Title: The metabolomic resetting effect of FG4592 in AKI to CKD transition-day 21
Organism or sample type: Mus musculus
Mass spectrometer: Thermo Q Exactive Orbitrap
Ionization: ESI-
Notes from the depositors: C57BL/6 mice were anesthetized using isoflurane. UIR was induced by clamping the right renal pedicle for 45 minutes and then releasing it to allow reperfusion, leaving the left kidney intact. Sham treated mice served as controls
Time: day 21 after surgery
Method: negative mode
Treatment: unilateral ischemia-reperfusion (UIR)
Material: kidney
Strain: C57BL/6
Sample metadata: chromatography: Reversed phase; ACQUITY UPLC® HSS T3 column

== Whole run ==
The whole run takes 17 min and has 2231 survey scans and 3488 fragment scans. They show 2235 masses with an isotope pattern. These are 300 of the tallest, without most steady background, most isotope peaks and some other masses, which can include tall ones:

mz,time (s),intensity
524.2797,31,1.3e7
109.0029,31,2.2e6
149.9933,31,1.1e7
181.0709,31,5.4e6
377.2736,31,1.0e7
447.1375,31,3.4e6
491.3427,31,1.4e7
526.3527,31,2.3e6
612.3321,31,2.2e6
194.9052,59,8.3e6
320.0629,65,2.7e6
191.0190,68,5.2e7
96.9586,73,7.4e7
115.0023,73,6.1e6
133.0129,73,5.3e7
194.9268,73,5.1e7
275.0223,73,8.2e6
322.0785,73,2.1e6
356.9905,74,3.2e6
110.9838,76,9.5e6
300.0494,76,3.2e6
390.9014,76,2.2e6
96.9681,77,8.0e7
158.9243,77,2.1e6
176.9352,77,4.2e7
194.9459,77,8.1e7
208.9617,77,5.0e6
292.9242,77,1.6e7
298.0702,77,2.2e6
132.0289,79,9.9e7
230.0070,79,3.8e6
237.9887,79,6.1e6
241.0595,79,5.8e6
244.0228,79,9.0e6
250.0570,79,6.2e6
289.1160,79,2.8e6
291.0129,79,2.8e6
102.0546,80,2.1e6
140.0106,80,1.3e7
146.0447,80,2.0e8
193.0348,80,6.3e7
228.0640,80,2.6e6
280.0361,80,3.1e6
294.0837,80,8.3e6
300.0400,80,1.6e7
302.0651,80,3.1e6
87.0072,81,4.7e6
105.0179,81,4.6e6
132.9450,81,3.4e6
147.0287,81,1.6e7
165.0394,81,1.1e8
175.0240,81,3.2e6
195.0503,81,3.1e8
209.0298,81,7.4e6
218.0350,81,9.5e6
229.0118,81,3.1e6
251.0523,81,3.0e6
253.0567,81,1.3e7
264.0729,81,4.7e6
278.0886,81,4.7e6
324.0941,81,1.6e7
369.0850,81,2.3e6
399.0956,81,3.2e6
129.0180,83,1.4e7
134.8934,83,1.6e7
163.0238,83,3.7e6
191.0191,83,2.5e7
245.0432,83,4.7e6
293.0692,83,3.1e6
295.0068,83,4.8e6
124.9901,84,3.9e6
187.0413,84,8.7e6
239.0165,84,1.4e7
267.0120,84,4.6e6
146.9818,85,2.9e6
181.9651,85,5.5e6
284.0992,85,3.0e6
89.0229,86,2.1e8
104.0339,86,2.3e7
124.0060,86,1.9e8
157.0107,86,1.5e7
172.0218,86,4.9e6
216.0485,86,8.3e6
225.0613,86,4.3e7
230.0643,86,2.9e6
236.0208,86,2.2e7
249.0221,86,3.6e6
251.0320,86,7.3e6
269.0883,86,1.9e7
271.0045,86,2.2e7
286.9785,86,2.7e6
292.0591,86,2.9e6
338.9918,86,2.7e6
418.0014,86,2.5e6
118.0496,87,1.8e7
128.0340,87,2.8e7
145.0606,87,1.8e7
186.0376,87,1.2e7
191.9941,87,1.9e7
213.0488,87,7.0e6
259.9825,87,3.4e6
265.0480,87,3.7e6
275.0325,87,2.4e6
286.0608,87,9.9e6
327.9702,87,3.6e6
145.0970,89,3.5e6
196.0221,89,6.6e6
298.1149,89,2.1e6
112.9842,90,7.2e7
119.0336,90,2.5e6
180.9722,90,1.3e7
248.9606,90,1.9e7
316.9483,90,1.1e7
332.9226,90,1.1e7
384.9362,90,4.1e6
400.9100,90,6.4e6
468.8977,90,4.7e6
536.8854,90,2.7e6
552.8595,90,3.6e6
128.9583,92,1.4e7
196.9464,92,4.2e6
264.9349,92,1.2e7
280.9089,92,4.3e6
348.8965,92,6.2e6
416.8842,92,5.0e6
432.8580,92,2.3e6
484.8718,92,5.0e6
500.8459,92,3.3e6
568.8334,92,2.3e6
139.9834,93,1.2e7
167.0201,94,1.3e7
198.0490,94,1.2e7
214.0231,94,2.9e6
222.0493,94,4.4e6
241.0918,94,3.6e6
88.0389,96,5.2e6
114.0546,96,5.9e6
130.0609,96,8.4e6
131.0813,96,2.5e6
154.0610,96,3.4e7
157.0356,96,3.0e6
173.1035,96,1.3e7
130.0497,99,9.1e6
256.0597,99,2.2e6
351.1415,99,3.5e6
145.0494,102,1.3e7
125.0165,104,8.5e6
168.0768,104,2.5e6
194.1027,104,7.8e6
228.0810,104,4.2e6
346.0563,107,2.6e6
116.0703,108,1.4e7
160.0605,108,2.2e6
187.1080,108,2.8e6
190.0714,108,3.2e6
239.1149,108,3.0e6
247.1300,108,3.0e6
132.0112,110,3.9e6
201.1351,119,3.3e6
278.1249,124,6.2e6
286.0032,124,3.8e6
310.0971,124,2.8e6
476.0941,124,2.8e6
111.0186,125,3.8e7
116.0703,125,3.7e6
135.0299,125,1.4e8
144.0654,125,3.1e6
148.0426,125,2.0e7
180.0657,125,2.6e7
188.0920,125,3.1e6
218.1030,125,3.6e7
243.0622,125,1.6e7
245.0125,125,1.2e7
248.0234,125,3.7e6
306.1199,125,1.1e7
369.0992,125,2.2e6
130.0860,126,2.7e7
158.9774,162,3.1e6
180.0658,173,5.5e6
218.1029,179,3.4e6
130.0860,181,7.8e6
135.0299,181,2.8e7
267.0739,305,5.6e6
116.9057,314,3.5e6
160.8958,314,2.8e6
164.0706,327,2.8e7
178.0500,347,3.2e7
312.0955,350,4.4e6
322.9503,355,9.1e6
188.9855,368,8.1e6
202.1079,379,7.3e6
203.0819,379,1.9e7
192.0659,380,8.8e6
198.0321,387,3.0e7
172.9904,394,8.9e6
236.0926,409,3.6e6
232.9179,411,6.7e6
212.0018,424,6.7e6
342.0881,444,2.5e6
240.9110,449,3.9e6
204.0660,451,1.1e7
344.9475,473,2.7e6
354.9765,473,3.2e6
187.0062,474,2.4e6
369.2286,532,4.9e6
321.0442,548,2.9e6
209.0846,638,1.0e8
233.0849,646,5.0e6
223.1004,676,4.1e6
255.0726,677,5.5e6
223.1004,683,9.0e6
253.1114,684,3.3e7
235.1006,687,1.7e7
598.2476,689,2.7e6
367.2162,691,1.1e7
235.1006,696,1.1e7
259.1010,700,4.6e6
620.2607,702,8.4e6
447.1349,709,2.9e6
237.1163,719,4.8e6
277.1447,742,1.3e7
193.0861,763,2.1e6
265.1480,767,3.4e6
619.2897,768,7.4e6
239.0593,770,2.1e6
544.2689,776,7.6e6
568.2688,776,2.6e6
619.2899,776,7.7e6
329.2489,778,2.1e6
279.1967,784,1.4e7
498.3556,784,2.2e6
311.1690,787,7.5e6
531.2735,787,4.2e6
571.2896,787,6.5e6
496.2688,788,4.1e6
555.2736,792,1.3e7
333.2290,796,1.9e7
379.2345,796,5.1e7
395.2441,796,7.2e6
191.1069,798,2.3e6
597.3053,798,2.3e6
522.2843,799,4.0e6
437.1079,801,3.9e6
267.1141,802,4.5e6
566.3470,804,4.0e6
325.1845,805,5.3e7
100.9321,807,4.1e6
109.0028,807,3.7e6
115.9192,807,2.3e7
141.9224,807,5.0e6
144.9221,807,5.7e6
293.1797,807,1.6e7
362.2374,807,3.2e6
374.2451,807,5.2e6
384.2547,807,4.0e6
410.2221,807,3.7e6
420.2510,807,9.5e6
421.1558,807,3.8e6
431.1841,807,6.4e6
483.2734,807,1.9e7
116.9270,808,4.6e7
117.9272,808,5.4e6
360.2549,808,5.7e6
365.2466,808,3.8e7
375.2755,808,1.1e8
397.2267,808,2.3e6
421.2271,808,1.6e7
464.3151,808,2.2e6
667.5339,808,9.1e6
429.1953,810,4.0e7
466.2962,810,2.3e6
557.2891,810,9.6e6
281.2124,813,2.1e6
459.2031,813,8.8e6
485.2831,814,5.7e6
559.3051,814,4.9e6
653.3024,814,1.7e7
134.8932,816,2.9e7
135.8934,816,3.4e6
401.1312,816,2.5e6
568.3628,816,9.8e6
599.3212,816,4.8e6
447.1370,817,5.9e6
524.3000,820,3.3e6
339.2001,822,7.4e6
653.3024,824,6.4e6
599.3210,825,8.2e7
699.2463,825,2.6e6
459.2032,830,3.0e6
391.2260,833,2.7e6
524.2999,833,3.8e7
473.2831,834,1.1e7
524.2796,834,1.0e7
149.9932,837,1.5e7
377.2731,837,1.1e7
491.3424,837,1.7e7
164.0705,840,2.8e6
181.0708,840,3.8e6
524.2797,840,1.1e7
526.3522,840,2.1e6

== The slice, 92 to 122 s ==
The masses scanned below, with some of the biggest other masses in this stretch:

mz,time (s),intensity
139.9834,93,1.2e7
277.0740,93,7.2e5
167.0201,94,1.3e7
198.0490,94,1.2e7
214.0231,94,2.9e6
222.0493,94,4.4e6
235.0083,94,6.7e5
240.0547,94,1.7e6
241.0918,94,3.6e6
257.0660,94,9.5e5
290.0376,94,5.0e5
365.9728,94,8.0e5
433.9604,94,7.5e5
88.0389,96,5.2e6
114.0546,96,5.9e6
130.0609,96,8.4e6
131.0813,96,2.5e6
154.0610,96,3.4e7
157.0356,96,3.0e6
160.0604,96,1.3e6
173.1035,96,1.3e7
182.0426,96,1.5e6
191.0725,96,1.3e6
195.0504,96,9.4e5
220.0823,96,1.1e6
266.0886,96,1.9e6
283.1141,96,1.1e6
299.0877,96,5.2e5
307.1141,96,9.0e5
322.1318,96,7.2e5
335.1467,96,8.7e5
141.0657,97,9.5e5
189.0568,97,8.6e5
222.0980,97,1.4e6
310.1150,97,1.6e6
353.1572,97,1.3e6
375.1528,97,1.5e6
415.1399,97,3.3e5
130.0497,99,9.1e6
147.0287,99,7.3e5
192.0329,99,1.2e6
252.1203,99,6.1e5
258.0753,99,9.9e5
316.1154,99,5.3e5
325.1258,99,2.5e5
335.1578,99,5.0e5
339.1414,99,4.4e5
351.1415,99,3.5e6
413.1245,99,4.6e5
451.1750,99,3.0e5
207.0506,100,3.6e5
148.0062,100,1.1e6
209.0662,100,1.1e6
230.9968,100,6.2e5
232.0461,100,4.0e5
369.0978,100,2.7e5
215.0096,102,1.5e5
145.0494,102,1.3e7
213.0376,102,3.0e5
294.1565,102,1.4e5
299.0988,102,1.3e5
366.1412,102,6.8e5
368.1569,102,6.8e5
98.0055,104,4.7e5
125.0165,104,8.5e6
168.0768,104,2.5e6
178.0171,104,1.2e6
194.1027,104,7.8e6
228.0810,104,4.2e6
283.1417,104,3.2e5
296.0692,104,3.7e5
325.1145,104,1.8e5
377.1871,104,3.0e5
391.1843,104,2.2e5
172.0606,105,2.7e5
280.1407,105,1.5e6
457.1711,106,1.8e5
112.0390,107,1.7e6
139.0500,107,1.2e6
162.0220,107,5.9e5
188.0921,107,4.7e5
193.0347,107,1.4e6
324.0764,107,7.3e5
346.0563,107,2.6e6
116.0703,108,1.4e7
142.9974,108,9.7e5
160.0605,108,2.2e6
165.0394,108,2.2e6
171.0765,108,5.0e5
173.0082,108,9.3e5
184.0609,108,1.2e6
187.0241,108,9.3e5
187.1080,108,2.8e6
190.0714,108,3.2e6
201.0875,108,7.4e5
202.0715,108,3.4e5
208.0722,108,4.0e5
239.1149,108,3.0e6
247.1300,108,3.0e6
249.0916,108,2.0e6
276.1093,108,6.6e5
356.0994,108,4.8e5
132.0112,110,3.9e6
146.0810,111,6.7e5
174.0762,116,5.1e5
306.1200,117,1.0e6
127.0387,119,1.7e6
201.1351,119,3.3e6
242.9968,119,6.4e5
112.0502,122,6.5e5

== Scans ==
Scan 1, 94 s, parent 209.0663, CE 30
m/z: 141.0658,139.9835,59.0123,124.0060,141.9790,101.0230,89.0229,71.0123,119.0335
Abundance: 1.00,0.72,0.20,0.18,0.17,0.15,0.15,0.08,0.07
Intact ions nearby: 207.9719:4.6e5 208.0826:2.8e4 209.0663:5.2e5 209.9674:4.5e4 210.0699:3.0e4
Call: Ion formula C7H13O7-; adduct and structure open. Much of the strong signal is not assigned to this ion.

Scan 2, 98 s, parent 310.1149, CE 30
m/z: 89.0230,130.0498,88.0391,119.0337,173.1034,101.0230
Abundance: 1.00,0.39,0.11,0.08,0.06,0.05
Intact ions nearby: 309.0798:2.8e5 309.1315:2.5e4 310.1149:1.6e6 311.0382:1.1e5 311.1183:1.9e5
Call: Ion formula probably C11H20NO9-. Estimated probability 0.70.
Annotated peaks:
  88.0391: C3H6NO2-
  89.0230: C3H5O3-
  101.0230: C4H5O3-
  119.0337: C4H7O4-
  130.0498: C5H8NO3-

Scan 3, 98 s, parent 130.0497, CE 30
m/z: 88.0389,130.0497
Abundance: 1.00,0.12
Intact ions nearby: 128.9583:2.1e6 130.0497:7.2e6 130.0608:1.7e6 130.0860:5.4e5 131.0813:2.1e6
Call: Likely formula C5H9NO3 ([M-H]-, ion C5H8NO3-). This scan alone may not settle the call. Estimated probability 0.92.
Annotated peaks:
  88.0389: C3H6NO2- (C2H2O lost)
  130.0497: precursor
Structure candidates for C5H9NO3 [M-H]-, most likely first:
  4-hydroxyproline, O=C(O)C1CC(O)CN1, p=44%
  N-acetylalanine, CC(=O)NC(C)C(=O)O, p=8%
  2-(2-hydroxyprop-2-enylamino)acetic acid, C=C(O)CNCC(=O)O, p=4%
  3-hydroxy-1-methylazetidine-2-carboxylic acid, CN1CC(O)C1C(=O)O, p=3%
  none of these, p=41%

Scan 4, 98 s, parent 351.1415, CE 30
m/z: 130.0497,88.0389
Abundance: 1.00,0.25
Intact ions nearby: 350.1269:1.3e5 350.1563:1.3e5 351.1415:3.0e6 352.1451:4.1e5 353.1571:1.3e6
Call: Low-mass fragments fit 88.0389 C3H6NO2-.

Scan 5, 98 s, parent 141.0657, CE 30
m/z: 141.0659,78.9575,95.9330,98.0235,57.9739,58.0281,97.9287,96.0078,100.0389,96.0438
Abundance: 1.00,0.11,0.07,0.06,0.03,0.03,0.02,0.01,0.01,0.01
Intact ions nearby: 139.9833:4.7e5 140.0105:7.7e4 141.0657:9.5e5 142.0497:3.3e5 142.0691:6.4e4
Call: Ion formula probably C6H9N2O2-. Another ion of the same compound would help confirm this.

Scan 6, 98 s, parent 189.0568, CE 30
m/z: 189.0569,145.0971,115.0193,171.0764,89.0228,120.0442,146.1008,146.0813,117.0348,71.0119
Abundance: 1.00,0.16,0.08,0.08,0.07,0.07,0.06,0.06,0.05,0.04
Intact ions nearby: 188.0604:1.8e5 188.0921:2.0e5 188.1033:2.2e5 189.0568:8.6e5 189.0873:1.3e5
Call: Low-mass fragments fit 89.0228 C3H5O3-, 71.0119 C3H3O2-.

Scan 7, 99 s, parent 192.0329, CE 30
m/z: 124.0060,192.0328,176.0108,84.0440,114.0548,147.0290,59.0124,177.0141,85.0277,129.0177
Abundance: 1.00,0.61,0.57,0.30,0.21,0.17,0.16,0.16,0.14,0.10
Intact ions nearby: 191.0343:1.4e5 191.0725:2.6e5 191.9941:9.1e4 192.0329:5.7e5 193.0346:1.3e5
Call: Low-mass fragments fit 59.0124 C2H3O2-.

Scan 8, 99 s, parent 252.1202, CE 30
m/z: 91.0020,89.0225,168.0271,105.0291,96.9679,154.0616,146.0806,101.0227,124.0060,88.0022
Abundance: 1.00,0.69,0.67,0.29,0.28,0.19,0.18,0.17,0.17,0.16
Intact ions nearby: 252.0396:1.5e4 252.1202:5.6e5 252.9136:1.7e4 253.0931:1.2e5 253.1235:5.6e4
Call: Tentative formulas, best first: C13H18NO4- 0.33. Low-mass fragments fit 146.0806 C6H12NO3-, 89.0225 C3H5O3-.

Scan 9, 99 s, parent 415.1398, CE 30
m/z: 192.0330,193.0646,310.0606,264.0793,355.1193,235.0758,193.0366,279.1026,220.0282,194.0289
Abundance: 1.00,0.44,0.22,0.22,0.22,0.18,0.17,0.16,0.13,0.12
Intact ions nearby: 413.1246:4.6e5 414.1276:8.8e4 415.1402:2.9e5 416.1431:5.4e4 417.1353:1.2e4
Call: Neutral losses: C2H4O2 to 355.1193, C6H12O6 to 235.0758.

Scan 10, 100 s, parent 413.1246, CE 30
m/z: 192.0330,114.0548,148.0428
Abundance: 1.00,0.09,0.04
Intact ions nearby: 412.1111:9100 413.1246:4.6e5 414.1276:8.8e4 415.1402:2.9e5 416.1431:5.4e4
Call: No confident match or formula.

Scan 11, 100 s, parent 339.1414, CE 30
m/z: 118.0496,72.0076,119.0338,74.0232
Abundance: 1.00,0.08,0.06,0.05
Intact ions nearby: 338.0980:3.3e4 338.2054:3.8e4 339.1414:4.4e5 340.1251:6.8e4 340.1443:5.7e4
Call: Tentative formulas, best first: C12H23N2O9- 0.25. Low-mass fragments fit 118.0496 C4H8NO3-, 72.0076 C2H2NO2-.

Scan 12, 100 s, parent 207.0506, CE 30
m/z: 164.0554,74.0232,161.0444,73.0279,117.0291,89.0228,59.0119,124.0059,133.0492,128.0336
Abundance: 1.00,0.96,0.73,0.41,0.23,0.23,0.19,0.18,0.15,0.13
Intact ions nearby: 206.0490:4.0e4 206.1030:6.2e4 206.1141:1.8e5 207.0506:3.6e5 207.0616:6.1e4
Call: Ion formula C7H11O7-; adduct and structure open. Much of the strong signal is not assigned to this ion.

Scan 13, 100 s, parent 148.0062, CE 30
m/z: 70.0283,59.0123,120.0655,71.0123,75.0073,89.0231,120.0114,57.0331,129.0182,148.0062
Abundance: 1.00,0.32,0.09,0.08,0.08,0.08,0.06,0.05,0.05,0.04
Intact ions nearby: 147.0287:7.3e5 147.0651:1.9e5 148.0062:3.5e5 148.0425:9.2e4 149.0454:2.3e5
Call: Ion formula probably C4H6NO3S-. Estimated probability 0.44.
Annotated peaks:
  57.0331: C3H5O- (CHNO2S lost)
  59.0123: C2H3O2- (C2H3NOS lost)
  70.0283: C3H4NO- (CH2O2S lost)
  71.0123: C3H3O2- (CH3NOS lost)
  75.0073: C2H3O3- (C2H3NS lost)
  89.0231: C3H5O3- (CHNS lost)
  120.0114: C3H6NO2S- (CO lost)
  148.0062: precursor

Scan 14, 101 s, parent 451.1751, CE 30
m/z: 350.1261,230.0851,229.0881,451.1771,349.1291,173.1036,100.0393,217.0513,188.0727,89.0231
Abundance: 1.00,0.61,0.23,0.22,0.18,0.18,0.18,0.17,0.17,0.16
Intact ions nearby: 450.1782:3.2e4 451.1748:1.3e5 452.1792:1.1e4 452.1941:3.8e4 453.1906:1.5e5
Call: Tentative formulas, best first: C18H31N2O9S- 0.09. Low-mass fragments fit 89.0231 C3H5O3-.

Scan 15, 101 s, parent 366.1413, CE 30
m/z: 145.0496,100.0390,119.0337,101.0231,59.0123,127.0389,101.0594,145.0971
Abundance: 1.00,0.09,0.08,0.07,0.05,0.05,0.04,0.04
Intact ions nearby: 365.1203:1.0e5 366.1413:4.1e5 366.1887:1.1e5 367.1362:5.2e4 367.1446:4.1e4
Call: Tentative formulas, best first: C13H25N3O7P- 0.08. Low-mass fragments fit 59.0123 C2H3O2-.

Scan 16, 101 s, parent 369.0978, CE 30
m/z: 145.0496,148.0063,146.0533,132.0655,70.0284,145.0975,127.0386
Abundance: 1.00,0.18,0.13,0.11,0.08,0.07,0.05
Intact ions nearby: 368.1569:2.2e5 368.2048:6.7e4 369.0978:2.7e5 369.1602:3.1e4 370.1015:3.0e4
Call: Low-mass fragments fit 70.0284 C3H4NO-.

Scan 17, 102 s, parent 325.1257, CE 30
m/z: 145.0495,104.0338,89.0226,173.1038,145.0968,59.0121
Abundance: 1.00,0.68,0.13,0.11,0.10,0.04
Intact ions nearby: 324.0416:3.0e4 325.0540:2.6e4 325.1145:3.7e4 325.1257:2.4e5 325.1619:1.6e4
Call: Low-mass fragments fit 104.0338 C3H6NO3-, 89.0226 C3H5O3-.

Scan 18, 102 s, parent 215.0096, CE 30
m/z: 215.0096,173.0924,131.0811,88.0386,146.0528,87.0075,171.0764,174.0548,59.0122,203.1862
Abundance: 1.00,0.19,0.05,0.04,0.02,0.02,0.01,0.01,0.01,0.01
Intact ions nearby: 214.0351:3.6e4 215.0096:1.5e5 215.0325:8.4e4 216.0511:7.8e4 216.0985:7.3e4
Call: Ion formula probably C7H7N2O4S-. Another ion of the same compound would help confirm this.

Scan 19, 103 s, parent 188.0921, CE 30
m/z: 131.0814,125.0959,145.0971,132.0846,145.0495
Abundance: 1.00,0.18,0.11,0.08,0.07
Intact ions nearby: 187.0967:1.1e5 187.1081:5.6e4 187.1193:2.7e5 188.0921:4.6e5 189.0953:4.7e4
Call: Ion formula probably C8H14NO4-. This scan alone may not settle the call. Much of the strong signal is not assigned to this ion.

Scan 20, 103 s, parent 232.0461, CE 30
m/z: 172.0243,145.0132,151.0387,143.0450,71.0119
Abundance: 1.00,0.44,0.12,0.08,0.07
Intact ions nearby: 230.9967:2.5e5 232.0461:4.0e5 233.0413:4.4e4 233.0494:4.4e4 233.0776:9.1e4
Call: Ion formula probably C8H11ClN3O3-. Another ion of the same compound would help confirm this. Much of the strong signal is not assigned to this ion.

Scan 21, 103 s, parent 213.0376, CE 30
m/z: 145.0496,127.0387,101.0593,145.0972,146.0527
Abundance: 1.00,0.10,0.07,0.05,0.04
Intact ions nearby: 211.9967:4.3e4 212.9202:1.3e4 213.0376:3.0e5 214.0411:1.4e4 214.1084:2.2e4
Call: Ion formula probably C7H10NaO6-. Another ion of the same compound would help confirm this. Estimated probability 0.62.
Annotated peaks:
  101.0593: C5H9O2-
  127.0387: C6H7O3- (CH3NaO3 lost)
  145.0496: C6H9O4- (CHNaO2 lost)

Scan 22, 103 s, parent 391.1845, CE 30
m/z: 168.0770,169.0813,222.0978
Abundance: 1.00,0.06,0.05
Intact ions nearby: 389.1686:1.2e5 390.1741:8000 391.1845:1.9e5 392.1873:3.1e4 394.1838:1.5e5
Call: Tentative formulas, best first: C20H27N2O6- 0.29.

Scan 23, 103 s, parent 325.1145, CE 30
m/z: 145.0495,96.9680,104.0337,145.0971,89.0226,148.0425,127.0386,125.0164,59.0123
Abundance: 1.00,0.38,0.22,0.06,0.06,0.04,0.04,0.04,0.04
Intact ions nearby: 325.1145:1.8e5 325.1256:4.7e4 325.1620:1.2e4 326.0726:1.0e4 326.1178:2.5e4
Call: Tentative formulas, best first: C11H22N2O7P- 0.17. Neutral losses: C6H12O6 to 145.0495. Low-mass fragments fit 104.0337 C3H6NO3-, 89.0226 C3H5O3-.

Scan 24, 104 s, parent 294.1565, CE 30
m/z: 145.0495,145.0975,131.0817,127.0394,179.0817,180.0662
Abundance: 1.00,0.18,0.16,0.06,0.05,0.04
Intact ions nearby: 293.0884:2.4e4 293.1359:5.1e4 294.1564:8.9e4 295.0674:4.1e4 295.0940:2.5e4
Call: Unassigned.

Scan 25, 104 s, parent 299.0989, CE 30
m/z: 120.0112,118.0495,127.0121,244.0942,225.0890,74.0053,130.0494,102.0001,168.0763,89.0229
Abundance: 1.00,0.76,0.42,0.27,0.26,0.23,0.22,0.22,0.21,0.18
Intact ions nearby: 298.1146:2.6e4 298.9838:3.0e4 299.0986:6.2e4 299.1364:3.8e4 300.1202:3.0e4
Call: Ion formula C10H19O10-; adduct and structure open. This scan alone may not settle the call. Much of the strong signal is not assigned to this ion. The spectrum may be mixed.

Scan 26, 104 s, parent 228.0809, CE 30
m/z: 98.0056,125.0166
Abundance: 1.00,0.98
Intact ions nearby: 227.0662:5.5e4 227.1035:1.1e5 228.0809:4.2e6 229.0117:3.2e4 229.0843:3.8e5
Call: [M-H]- of C9H15N3O2S, probably Ergothioneine, C[N+](C)(C)C(Cc1cnc([S-])[nH]1)C(=O)O. Estimated probability 0.83.
Annotated peaks:
  98.0056: C4H4NS-
  125.0166: C5H5N2S-
Structure candidates for C9H15N3O2S [M-H]-, most likely first:
  Ergothioneine, C[N+](C)(C)C(Cc1cnc([S-])[nH]1)C(=O)O, p=83%
  none of these, p=17%

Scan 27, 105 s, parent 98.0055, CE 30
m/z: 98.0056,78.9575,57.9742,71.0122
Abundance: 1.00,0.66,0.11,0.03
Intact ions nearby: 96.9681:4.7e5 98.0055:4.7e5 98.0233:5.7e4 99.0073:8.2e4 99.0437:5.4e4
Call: Appears at about the same time as scan 26, whose fragments include this mass, so it may be a piece formed before the scan. Without that clue: Reads as inorganic or metal-containing ion. Estimated probability 0.80.

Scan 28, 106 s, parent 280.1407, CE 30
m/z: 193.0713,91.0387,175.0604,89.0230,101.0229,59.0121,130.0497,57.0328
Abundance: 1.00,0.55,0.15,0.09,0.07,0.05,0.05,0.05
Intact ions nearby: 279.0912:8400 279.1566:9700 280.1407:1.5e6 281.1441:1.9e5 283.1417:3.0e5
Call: Low-mass fragments fit 91.0387 C3H7O3-, 89.0230 C3H5O3-, 59.0121 C2H3O2-.

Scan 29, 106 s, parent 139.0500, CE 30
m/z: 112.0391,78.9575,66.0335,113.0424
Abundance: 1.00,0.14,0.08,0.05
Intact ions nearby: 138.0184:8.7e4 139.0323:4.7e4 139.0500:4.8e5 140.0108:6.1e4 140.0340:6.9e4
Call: Ion formula C6H7N2O2-; adduct and structure open. Estimated probability 0.92.
Annotated peaks:
  66.0335: C4H4N- (C2H3NO2 lost)
  112.0391: C5H6NO2- (HCN lost)

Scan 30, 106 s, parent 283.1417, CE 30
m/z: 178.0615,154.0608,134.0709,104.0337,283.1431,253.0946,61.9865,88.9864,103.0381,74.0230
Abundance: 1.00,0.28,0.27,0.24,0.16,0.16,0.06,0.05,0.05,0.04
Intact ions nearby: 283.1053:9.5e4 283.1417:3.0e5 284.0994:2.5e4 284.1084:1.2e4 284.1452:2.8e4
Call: Tentative formulas, best first: C12H19N4O4- 0.20. Low-mass fragments fit 104.0337 C3H6NO3-.

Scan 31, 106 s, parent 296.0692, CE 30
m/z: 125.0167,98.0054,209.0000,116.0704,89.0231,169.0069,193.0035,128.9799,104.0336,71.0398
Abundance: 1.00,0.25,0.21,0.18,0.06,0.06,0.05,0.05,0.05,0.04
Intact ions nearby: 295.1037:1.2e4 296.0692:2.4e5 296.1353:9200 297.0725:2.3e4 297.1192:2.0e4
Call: Elutes with scan 26, and together they fit one molecule, C9H15N3O2S, as [M-H]- there and [M-H+HCOONa]- here. Without that clue: Low-mass fragments fit 116.0704 C5H10NO2-, 89.0231 C3H5O3-.

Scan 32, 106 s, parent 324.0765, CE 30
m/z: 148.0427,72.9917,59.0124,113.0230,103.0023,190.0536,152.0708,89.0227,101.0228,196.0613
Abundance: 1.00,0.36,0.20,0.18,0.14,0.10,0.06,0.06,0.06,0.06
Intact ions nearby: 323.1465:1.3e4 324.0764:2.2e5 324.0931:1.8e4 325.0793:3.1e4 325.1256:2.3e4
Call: Ion formula probably C11H13F3N3O5-. Another ion of the same compound would help confirm this. Estimated probability 0.55.
Annotated peaks:
  59.0124: C2H3O2-
  89.0227: C3H5O3-
  103.0023: C3H3O4-

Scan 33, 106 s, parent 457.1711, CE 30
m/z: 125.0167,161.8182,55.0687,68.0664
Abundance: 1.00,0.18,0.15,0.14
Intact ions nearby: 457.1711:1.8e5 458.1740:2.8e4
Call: [2M-H]- of C9H15N3O2S; best candidate, uncertain: Ergothioneine, C[N+](C)(C)C(Cc1cnc([S-])[nH]1)C(=O)O. Another ion of the same compound would help confirm this. Estimated probability 0.50.
Annotated peaks:
  125.0167: C5H5N2S-

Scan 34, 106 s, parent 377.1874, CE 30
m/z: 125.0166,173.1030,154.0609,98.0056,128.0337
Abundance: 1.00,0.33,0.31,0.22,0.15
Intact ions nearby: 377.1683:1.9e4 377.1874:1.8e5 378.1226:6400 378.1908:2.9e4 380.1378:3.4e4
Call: Tentative formulas, best first: C20H29N2O3S- 0.12.

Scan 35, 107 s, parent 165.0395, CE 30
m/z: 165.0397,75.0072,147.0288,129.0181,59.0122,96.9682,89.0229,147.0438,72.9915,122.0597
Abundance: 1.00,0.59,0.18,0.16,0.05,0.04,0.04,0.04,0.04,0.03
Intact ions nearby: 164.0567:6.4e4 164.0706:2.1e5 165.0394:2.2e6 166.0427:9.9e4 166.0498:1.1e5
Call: [M-H]- of C5H10O6, probably Xylonic acid, O=C(O)C(O)C(O)C(O)CO. Estimated probability 0.76.
Annotated peaks:
  59.0122: C2H3O2- acetate or sugar cross-ring ion
  72.9915: C2HO3- (C3H8O3 lost)
  75.0072: C2H3O3- (C3H6O3 lost)
  89.0229: C3H5O3- (C2H4O3 lost)
  129.0181: C5H5O4- (2 H2O lost)
  147.0288: C5H7O5- (H2O lost)
  165.0397: precursor
Structure candidates for C5H10O6 [M-H]-, most likely first:
  Xylonic acid, O=C(O)C(O)C(O)C(O)CO, p=76%
  none of these, p=24%

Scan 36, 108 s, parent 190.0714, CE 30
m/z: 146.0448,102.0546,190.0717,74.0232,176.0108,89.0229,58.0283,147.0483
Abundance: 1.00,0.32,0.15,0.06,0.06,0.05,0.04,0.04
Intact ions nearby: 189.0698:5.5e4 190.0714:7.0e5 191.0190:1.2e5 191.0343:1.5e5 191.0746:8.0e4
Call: Ion formula C7H12NO5-; adduct and structure open. Estimated probability 1.00.
Annotated peaks:
  58.0283: C2H4NO-
  74.0232: C2H4NO2-
  89.0229: C3H5O3-
  102.0546: C4H8NO2- (C3H4O3 lost)
  146.0448: C5H8NO4- (C2H4O lost)
  190.0717: precursor

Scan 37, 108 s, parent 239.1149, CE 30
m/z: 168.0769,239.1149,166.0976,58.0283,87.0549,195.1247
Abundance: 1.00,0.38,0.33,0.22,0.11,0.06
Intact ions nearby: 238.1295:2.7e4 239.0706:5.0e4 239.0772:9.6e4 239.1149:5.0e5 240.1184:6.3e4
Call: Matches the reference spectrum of Anserine. Formula C10H16N4O3, ion [M-H]-, structure Cn1cncc1CC(NC(=O)CCN)C(=O)O.
Annotated peaks:
  58.0283: C2H4NO-
  87.0549: C3H7N2O-
  166.0976: C8H12N3O- (C2H3NO2 lost)
  168.0769: C7H10N3O2- (C3H5NO lost)
  195.1247: C9H15N4O- (CO2 lost)
  239.1149: precursor

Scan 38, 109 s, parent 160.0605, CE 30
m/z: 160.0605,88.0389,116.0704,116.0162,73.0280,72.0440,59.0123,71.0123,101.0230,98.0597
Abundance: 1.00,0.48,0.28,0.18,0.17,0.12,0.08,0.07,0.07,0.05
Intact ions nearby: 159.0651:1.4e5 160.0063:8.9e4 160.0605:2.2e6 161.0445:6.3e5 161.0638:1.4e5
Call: Ion formula C6H10NO4-; adduct and structure open. Estimated probability 1.00. Class: Carboxylic acids and derivatives.
Annotated peaks:
  59.0123: C2H3O2-
  71.0123: C3H3O2- (C3H7NO2 lost)
  72.0440: C3H6NO- (C3H4O3 lost)
  73.0280: C3H5O2- (C3H5NO2 lost)
  88.0389: C3H6NO2- (C3H4O2 lost)
  98.0597: C5H8NO- (CH2O3 lost)
  101.0230: C4H5O3- (C2H5NO lost)
  116.0704: C5H10NO2- (CO2 lost)
  160.0605: precursor

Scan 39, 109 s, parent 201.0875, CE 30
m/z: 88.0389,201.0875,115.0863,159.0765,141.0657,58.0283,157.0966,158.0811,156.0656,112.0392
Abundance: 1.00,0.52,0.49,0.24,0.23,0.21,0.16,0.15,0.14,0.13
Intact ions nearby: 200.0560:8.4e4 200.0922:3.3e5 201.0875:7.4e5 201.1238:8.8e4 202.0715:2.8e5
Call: Ion formula C8H13N2O4-; adduct and structure open. Estimated probability 1.00. Class: Carboxylic acids and derivatives.
Annotated peaks:
  58.0283: C2H4NO-
  88.0389: C3H6NO2-
  112.0392: C5H6NO2- (C3H7NO2 lost)
  115.0863: C5H11N2O- (C3H2O3 lost)
  141.0657: C6H9N2O2- (C2H4O2 lost)
  156.0656: C7H10NO3- (CH3NO lost)
  157.0966: C7H13N2O2- (CO2 lost)
  158.0811: C7H12NO3- (HNCO lost)
  159.0765: C6H11N2O3- (C2H2O lost)
  201.0875: precursor

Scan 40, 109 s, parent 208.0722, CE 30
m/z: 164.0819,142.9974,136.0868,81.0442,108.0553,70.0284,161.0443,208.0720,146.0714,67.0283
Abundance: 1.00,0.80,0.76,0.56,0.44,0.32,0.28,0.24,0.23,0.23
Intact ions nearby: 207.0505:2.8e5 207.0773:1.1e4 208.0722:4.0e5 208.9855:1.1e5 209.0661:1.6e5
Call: Likely formula C9H11N3O3 ([M-H]-, ion C9H10N3O3-). Estimated probability 0.92.
Annotated peaks:
  67.0283: C3H3N2-
  70.0284: C3H4NO-
  81.0442: C4H5N2-
  108.0553: C5H6N3-
  136.0868: C7H10N3- (C2O3 lost)
  146.0714: C8H8N3- (CH2O3 lost)
  164.0819: C8H10N3O- (CO2 lost)
  208.0720: precursor
Structure candidates for C9H11N3O3 [M-H]-, most likely first:
  O=CC=CNC(Cc1cnc[nH]1)C(=O)O (in silico), p=14%
  none of these, p=86%

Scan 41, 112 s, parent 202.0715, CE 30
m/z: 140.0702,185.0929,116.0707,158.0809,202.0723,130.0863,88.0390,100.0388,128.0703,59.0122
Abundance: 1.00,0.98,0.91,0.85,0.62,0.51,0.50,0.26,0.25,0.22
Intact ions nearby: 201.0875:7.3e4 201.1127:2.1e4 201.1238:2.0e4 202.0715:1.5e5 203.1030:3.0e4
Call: Ion formula C8H12NO5-; adduct and structure open. Estimated probability 1.00.
Annotated peaks:
  59.0122: C2H3O2-
  88.0390: C3H6NO2-
  100.0388: C4H6NO2-
  116.0707: C5H10NO2- (C3H2O3 lost)
  128.0703: C6H10NO2- (C2H2O3 lost)
  130.0863: C6H12NO2- (C2O3 lost)
  140.0702: C7H10NO2- (CH2O3 lost)
  158.0809: C7H12NO3- (CO2 lost)
  202.0723: precursor

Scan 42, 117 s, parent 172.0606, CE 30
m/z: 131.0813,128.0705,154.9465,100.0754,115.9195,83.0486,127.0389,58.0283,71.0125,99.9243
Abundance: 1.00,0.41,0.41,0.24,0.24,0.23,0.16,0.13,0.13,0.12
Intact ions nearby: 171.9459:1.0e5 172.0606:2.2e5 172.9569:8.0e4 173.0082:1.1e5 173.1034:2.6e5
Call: Ion formula C7H10NO4-; adduct and structure open. Another ion of the same compound would help confirm this. Much of the strong signal is not assigned to this ion.

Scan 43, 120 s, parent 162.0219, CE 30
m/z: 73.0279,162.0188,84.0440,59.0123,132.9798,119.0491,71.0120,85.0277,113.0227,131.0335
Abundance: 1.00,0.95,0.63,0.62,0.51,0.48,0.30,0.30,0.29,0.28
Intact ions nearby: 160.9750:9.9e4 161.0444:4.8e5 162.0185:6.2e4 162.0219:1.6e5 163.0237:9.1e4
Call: Low-mass fragments fit 73.0279 C3H5O2-, 71.0120 C3H3O2-, 59.0123 C2H3O2-.

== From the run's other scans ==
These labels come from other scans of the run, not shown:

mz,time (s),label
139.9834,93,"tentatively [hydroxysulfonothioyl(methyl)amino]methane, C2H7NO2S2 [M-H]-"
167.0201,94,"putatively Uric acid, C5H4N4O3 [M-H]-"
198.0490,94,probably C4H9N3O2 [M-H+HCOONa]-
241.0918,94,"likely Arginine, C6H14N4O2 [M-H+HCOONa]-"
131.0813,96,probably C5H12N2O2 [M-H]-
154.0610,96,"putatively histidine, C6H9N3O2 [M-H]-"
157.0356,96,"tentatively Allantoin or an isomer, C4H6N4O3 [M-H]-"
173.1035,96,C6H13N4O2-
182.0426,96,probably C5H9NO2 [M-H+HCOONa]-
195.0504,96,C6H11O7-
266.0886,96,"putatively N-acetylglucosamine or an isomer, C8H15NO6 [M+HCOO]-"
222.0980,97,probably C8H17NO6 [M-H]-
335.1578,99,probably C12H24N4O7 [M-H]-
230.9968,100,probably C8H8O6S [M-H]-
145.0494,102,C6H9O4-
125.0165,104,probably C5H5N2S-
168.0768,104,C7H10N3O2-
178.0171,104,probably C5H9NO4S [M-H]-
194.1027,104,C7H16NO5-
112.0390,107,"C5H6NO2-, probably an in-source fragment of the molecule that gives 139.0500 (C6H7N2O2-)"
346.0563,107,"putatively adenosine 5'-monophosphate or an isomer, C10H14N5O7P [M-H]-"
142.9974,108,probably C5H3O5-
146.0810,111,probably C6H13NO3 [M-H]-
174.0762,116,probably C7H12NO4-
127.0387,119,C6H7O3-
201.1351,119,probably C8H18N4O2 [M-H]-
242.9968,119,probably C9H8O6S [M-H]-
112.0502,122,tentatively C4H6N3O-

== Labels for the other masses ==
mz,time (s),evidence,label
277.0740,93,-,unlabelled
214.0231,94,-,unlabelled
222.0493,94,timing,probably [M-H+HCOONa]- of the molecule that gives 154.0610 (putatively histidine)
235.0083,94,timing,probably [M-H+HCOONa]- of the molecule that gives 167.0201 (putatively Uric acid)
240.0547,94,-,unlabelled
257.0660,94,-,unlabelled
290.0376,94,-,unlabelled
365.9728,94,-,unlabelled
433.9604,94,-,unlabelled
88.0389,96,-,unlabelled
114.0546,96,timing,probably [M-H]- of the molecule that gives 182.0426 (C5H9NO2)
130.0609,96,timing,probably [M-H]- of the molecule that gives 198.0490 (C4H9N3O2)
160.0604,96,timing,probably [M+HCOO]- of the molecule that gives 182.0426 (C5H9NO2)
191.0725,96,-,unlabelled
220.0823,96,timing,probably [M-H]- of the molecule that gives 266.0886 (putatively N-acetylglucosamine or an isomer)
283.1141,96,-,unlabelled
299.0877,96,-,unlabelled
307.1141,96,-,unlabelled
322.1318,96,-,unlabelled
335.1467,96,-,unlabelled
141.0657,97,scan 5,tentatively C6H9N2O2-
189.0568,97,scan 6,unlabelled
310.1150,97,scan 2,tentatively C11H20NO9-
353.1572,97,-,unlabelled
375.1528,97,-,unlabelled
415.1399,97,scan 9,unlabelled
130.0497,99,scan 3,probably C5H9NO3 [M-H]-
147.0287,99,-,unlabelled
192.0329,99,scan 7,unlabelled
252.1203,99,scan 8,unlabelled
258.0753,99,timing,probably [M+Cl]- of the molecule that gives 222.0980 (C8H17NO6)
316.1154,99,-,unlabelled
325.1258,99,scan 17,unlabelled
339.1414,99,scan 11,unlabelled
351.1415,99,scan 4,unlabelled
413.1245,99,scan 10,unlabelled
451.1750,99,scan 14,unlabelled
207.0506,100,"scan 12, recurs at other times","probably C7H11O7- (the spectrum may be mixed) (perhaps background, or a peak's tail)"
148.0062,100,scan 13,tentatively C4H6NO3S-
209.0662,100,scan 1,probably C7H13O7- (the spectrum may be mixed)
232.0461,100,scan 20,tentatively C8H11ClN3O3- (the spectrum may be mixed)
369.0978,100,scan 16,unlabelled
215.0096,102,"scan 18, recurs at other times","tentatively C7H7N2O4S- (perhaps background, or a peak's tail)"
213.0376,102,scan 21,tentatively C7H10NaO6-
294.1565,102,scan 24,unlabelled
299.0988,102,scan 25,probably C10H19O10- (the spectrum may be mixed)
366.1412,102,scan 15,unlabelled
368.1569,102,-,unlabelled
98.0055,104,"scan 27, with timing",probably an in-source fragment of the molecule that gives 228.0810 (likely Ergothioneine)
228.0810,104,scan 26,"likely Ergothioneine, C9H15N3O2S [M-H]-"
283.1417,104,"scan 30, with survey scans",probably an isotope peak of 280.1407
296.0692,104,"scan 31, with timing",probably [M-H+HCOONa]- of the molecule that gives 228.0810 (likely Ergothioneine)
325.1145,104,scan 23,unlabelled
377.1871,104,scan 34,unlabelled
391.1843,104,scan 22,unlabelled
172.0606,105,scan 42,probably C7H10NO4- (the spectrum may be mixed)
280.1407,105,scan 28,unlabelled
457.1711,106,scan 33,"tentatively Ergothioneine, C9H15N3O2S [2M-H]-"
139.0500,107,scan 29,C6H7N2O2-
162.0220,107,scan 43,unlabelled
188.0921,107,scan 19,tentatively C8H14NO4- (the spectrum may be mixed)
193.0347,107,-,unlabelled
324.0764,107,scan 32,tentatively C11H13F3N3O5-
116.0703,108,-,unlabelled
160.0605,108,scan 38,C6H10NO4-
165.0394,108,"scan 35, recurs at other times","likely Xylonic acid, C5H10O6 [M-H]- (perhaps background, or a peak's tail)"
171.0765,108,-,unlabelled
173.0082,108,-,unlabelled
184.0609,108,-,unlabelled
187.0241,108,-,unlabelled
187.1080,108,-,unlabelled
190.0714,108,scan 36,C7H12NO5-
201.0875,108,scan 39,C8H13N2O4-
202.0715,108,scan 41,C8H12NO5-
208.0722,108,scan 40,probably C9H11N3O3 [M-H]-
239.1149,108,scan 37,"putatively Anserine, C10H16N4O3 [M-H]-"
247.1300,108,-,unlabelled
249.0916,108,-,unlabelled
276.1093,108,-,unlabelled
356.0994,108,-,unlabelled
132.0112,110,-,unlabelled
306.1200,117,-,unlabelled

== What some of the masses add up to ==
- At 94 s, 2 masses probably come from one molecule, putatively Uric acid (C5H4N4O3): 167.0201 [M-H]- and 235.0083 [M-H+HCOONa]-.
- At 94 s, 2 masses probably come from one molecule, C4H9N3O2: 198.0490 [M-H+HCOONa]- and 130.0609 [M-H]-.
- At 96 s, 2 masses probably come from one molecule, putatively histidine (C6H9N3O2): 154.0610 [M-H]- and 222.0493 [M-H+HCOONa]-.
- At 96 s, 2 masses probably come from one molecule, putatively N-acetylglucosamine or an isomer (C8H15NO6): 266.0886 [M+HCOO]- and 220.0823 [M-H]-.
- At 96 s, 3 masses probably come from one molecule, C5H9NO2: 182.0426 [M-H+HCOONa]-, 114.0546 [M-H]- and 160.0604 [M+HCOO]-.
- At 97 s, 2 masses probably come from one molecule, C8H17NO6: 222.0980 [M-H]- and 258.0753 [M+Cl]-.
- At 104 s, 3 masses probably come from one molecule, likely Ergothioneine (C9H15N3O2S): 228.0810 [M-H]-, 296.0692 [M-H+HCOONa]- and 98.0055 fragment.